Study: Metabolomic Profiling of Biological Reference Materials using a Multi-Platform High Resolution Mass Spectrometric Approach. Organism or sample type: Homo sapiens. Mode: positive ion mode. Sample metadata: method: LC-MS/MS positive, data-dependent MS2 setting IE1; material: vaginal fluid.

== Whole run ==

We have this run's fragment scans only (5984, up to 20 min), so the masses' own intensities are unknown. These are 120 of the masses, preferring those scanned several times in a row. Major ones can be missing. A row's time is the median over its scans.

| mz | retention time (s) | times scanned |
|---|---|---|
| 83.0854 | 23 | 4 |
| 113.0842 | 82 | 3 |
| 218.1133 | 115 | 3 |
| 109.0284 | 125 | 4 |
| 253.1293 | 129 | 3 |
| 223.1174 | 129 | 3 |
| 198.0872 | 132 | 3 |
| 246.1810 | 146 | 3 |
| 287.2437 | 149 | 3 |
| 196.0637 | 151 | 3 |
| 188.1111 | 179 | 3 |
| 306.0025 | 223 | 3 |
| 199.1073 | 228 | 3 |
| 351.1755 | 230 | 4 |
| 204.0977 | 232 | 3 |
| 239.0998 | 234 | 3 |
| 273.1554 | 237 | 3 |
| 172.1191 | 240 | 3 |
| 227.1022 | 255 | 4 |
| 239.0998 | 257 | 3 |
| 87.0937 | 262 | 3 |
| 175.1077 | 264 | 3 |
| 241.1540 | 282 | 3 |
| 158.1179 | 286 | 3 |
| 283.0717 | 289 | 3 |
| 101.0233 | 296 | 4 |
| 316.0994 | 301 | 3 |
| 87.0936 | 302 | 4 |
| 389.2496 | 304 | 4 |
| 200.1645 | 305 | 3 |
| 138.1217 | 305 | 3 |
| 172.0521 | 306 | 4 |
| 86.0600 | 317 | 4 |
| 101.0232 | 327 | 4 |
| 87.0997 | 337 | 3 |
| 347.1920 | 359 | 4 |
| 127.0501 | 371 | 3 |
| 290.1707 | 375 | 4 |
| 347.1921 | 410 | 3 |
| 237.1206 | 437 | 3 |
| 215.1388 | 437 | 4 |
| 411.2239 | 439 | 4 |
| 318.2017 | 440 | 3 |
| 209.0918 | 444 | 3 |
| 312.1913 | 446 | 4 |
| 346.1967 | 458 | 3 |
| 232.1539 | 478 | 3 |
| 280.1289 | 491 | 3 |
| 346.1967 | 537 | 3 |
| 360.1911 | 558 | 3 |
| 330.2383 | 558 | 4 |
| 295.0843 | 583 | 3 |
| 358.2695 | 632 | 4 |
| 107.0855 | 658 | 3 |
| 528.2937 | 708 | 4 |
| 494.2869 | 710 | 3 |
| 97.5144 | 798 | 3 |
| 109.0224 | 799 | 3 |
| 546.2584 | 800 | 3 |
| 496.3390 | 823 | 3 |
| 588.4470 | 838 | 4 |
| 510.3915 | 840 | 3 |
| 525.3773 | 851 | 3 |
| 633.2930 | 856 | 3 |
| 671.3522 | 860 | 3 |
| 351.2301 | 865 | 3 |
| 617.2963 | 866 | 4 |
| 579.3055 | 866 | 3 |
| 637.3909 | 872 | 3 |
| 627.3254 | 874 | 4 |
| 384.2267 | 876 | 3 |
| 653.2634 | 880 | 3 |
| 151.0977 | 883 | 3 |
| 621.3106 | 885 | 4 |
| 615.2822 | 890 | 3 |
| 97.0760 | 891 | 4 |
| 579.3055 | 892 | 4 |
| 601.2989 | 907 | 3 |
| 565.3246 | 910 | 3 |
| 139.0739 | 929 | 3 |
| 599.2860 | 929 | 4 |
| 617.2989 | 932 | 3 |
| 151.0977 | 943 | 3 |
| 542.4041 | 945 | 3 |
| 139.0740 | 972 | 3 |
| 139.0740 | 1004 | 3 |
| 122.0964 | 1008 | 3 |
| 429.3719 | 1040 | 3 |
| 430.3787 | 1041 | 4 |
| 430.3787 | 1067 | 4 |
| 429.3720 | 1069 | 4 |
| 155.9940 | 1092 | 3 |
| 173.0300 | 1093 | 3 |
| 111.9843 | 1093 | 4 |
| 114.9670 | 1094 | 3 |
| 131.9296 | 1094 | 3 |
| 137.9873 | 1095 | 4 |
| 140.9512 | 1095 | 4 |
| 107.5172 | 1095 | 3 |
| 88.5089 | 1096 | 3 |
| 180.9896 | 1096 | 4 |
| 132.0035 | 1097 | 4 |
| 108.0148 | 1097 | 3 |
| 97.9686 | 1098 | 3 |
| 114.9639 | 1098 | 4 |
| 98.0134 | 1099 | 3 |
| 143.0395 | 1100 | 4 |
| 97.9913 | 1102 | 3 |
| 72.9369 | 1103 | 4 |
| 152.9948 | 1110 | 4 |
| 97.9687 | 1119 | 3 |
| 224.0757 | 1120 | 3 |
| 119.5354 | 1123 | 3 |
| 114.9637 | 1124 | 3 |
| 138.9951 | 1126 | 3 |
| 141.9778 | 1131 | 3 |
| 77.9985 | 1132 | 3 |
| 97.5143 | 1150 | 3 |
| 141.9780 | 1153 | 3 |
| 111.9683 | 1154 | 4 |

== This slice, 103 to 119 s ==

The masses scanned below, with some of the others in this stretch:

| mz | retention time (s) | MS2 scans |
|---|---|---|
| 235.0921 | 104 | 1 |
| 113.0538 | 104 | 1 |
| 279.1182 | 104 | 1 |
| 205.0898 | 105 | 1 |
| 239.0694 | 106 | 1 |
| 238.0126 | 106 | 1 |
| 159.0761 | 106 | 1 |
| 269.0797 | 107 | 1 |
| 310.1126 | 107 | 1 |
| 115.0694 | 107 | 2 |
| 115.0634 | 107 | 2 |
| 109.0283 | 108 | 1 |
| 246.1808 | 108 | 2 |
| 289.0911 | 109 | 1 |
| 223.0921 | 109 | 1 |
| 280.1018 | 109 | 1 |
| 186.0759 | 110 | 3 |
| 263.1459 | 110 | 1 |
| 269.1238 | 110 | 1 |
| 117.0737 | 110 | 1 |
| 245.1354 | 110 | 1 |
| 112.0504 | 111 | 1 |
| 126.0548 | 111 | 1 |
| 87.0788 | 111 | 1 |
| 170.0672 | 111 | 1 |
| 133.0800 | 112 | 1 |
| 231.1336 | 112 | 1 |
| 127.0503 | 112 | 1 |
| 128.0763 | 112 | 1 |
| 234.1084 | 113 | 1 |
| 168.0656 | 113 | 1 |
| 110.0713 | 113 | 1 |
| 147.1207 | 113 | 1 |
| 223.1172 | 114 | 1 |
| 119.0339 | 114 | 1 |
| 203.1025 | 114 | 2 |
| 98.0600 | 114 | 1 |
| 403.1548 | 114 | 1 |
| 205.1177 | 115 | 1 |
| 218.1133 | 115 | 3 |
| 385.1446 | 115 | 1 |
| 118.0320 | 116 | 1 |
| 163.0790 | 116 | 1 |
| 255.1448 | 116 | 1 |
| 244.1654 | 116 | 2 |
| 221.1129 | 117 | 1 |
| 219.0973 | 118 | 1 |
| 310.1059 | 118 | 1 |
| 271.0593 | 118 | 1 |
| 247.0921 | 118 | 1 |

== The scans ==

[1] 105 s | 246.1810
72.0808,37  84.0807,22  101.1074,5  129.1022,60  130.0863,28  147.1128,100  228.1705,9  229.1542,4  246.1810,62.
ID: Tentatively Valyllysine, CC(C)C(N)C(=O)NC(CCCCN)C(=O)O or a related isomer (C11H23N3O3, [M+H]+). Likely class: Carboxylic acids and derivatives.

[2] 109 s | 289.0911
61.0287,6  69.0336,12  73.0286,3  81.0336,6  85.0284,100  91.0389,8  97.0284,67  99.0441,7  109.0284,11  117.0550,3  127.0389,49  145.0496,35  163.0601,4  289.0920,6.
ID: Composition C12H17O8+; not identified further.

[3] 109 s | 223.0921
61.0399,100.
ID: Mass differences fit C6H10O5 to 61.0399. Ion formula probably C7H15N2O6+.
Chance of each structure for C7H14N2O6 [M+H]+:
  CN(CC(O)C(O)C(=O)C(O)CO)N=O (in silico), p=10%
  NC(=O)NC1OC(CO)C(O)C(O)C1O, p=6%
  none of these, p=84%

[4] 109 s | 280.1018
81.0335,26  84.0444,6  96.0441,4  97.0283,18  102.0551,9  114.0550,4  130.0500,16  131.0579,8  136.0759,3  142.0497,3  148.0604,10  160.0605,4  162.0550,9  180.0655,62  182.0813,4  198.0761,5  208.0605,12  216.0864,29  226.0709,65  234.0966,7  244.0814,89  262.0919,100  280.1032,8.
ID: C10H18NO8+; most likely C10H17NO8 as [M+H]+. No structure assigned. Likely class: Carboxylic acids and derivatives.
Chance of each structure for C10H17NO8 [M+H]+:
  O=C(O)CCC(NCC1(O)OCC(O)C1O)C(=O)O (in silico), p=7%
  O=C(O)CCC(NCC(=O)C(O)C(O)CO)C(=O)O (in silico), p=4%
  NC(CCC(=O)O)C(=O)OCC1OC(O)C(O)C1O, p=4%
  none of these, p=85%

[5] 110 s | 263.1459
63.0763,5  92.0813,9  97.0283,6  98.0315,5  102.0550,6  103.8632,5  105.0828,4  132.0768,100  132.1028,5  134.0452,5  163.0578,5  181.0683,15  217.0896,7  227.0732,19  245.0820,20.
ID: Ion formula probably C8H19N6O4+.

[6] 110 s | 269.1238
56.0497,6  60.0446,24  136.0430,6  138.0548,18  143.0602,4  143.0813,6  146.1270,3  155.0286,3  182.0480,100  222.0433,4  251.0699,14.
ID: Low-mass fragments fit 143.0813 C6H11N2O2+, 138.0548 C7H8NO2+, 60.0446 C2H6NO+, 56.0497 C3H6N+. Tentative formulas, best first: C11H17N4O4+, score 0.67. Top candidate: [M+H]+ of C11H16N4O4.

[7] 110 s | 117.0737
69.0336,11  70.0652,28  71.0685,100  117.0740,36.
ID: Mass differences fit CH2O2 to 71.0685. Composition C5H10NO2+; not identified further. The selected precursor is its M+1 isotope peak.

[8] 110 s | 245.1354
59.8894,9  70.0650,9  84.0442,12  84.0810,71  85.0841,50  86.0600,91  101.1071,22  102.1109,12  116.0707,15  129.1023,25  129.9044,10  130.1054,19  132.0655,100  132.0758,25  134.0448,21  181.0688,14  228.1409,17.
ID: Ion formula probably C8H17N6O3+. This ion alone may not settle the call.

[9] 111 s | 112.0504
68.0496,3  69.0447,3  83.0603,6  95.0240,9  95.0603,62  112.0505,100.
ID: Mass differences fit NH3 to 95.0240. Composition C4H6N3O+; not identified further.

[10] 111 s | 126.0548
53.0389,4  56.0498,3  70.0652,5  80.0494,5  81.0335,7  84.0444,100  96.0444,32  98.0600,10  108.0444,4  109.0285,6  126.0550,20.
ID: Composition C6H8NO2+; not identified further. Possibly formed in the source.

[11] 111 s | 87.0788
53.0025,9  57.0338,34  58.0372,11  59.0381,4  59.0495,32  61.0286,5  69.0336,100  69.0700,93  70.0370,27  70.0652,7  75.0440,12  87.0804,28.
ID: C5H11O+; most likely C5H10O as [M+H]+. No structure assigned.
Chance of each structure for C5H10O [M+H]+:
  Pentanal, CCCCC=O, p=21%
  Cyclopentanol, OC1CCCC1, p=17%
  Tetrahydropyran, C1CCOCC1, p=11%
  2-Methyltetrahydrofuran, CC1CCCO1, p=5%
  Isoprenol, C=C(C)CCO, p=4%
  none of these, p=42%

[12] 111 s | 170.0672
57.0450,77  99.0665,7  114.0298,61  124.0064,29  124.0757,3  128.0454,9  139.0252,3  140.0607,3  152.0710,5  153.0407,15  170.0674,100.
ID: C5H8N5O2+; most likely C5H7N5O2 as [M+H]+. No structure assigned.

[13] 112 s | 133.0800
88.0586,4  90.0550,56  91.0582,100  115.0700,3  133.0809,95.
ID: Composition C4H10N3O2+; not identified further. The selected precursor is its M+1 isotope peak.

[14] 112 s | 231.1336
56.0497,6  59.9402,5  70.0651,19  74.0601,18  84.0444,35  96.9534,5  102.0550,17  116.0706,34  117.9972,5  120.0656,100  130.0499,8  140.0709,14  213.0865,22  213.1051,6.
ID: Composition C10H19N2O4+; not identified further. Likely class: Carboxylic acids and derivatives.
Chance of each structure for C5H9NO2 [2M+H]+:
  Proline, O=C(O)C1CCCN1, p=10%
  none of these, p=90%

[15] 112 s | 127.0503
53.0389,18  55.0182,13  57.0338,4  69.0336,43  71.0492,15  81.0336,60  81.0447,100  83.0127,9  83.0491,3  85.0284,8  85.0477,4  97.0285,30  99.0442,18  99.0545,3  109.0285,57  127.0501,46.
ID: Mass differences fit CH2O2 to 81.0447. C5H7N2O2+; most likely C5H6N2O2 as [M+H]+. No structure assigned. A better scan would help confirm this.
Chance of each structure for C5H6N2O2 [M+H]+:
  4-imidazoleacetic acid, O=C(O)Cc1cnc[nH]1, p=37%
  4,5-dihydropyrimidine-4-carboxylic acid, O=C(O)C1CC=NC=N1, p=6%
  none of these, p=57%

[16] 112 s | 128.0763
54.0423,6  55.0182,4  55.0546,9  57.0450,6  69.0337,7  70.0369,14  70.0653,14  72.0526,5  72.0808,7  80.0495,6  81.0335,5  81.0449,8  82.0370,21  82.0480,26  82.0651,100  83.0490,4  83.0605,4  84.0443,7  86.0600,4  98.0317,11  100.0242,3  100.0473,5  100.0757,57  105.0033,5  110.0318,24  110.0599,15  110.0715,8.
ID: Unknown.

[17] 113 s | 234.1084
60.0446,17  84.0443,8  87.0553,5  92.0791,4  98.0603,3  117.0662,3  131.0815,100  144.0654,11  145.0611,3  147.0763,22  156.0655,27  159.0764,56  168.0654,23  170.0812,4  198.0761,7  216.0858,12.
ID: Mass differences fit C2H5NO2 to 159.0764. C8H16N3O5+; most likely C8H15N3O5 as [M+H]+. No structure assigned. Likely class: Carboxylic acids and derivatives.
Chance of each structure for C8H15N3O5 [M+H]+:
  Ser-Ala-Gly, CC(NC(=O)C(N)CO)C(=O)NCC(=O)O, p=38%
  Ala-Ser-Gly, CC(N)C(=O)NC(CO)C(=O)NCC(=O)O, p=4%
  none of these, p=58%

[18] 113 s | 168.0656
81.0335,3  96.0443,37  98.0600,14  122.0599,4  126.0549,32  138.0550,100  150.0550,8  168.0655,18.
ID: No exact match. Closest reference: N-acetylglucosamine, CC(=O)NC1C(O)OC(CO)C(O)C1O ([M+H-2H2O]+ 186.0761), shifted by -18.0106 (-H2O). Ion formula C8H10NO3+. The scaffold is a hypothesis.

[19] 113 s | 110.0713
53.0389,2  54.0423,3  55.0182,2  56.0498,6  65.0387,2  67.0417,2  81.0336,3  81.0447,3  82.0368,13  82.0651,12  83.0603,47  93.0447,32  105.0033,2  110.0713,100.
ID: Composition C5H8N3+; not identified further.

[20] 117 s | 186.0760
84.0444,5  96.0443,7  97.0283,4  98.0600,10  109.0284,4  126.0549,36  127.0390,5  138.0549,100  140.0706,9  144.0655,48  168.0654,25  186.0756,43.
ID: Composition C8H12NO4+; not identified further. Likely class: Organooxygen compounds.

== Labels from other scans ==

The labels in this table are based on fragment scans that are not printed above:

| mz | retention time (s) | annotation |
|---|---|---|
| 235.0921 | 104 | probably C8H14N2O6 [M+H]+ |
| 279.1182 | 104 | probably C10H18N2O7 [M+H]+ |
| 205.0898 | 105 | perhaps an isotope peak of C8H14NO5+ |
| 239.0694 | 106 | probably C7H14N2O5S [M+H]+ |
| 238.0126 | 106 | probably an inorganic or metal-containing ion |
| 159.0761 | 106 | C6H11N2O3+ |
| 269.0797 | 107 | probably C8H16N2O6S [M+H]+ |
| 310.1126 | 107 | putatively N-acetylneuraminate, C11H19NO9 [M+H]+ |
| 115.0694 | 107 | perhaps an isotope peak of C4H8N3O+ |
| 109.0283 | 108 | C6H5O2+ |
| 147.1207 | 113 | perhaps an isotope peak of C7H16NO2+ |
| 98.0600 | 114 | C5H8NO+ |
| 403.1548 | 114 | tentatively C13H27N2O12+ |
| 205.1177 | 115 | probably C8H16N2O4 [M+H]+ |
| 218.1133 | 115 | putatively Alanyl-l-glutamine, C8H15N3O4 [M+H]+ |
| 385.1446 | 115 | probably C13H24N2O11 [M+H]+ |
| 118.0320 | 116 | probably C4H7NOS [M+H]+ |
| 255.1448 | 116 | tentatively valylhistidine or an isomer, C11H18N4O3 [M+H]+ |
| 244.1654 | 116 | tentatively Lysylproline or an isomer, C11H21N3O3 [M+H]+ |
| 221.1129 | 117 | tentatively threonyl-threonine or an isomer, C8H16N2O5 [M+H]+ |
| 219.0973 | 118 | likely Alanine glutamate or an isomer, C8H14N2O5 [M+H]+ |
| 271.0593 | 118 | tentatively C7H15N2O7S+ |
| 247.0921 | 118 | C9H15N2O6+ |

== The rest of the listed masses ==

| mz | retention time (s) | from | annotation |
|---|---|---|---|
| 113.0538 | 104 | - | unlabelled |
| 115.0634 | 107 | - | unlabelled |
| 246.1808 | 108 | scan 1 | tentatively Valyllysine or an isomer, C11H23N3O3 [M+H]+ |
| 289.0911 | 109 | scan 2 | C12H17O8+ |
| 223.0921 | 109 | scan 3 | tentatively C7H15N2O6+ |
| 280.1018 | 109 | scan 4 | probably C10H17NO8 [M+H]+ |
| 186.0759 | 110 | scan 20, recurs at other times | C8H12NO4+ (perhaps background, or a peak's tail) |
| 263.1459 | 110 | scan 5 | tentatively C8H19N6O4+ |
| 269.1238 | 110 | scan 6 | unlabelled |
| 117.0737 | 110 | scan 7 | perhaps an isotope peak of C5H10NO2+ |
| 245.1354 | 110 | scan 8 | tentatively C8H17N6O3+ |
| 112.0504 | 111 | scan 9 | probably C4H6N3O+ |
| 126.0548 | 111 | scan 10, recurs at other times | C6H8NO2+ (perhaps background, or a peak's tail) |
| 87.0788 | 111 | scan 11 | probably C5H10O [M+H]+ |
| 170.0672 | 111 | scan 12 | probably C5H7N5O2 [M+H]+ |
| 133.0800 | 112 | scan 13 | perhaps an isotope peak of C4H10N3O2+ |
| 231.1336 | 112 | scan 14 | C10H19N2O4+ |
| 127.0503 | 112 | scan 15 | probably C5H6N2O2 [M+H]+ |
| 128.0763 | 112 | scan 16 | unlabelled |
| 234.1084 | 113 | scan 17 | probably C8H15N3O5 [M+H]+ |
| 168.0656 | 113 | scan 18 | C8H10NO3+ |
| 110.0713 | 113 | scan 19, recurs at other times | C5H8N3+ (perhaps background, or a peak's tail) |
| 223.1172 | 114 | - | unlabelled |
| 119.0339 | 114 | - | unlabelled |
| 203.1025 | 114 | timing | probably [M+H-H2O]+ of the molecule that gives 221.1129 (tentatively threonyl-threonine or an isomer) |
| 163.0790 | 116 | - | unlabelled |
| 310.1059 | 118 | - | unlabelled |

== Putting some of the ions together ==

- At 117 s, 2 masses probably come from one molecule, tentatively threonyl-threonine or an isomer (C8H16N2O5): 221.1129 [M+H]+ and 203.1025 [M+H-H2O]+.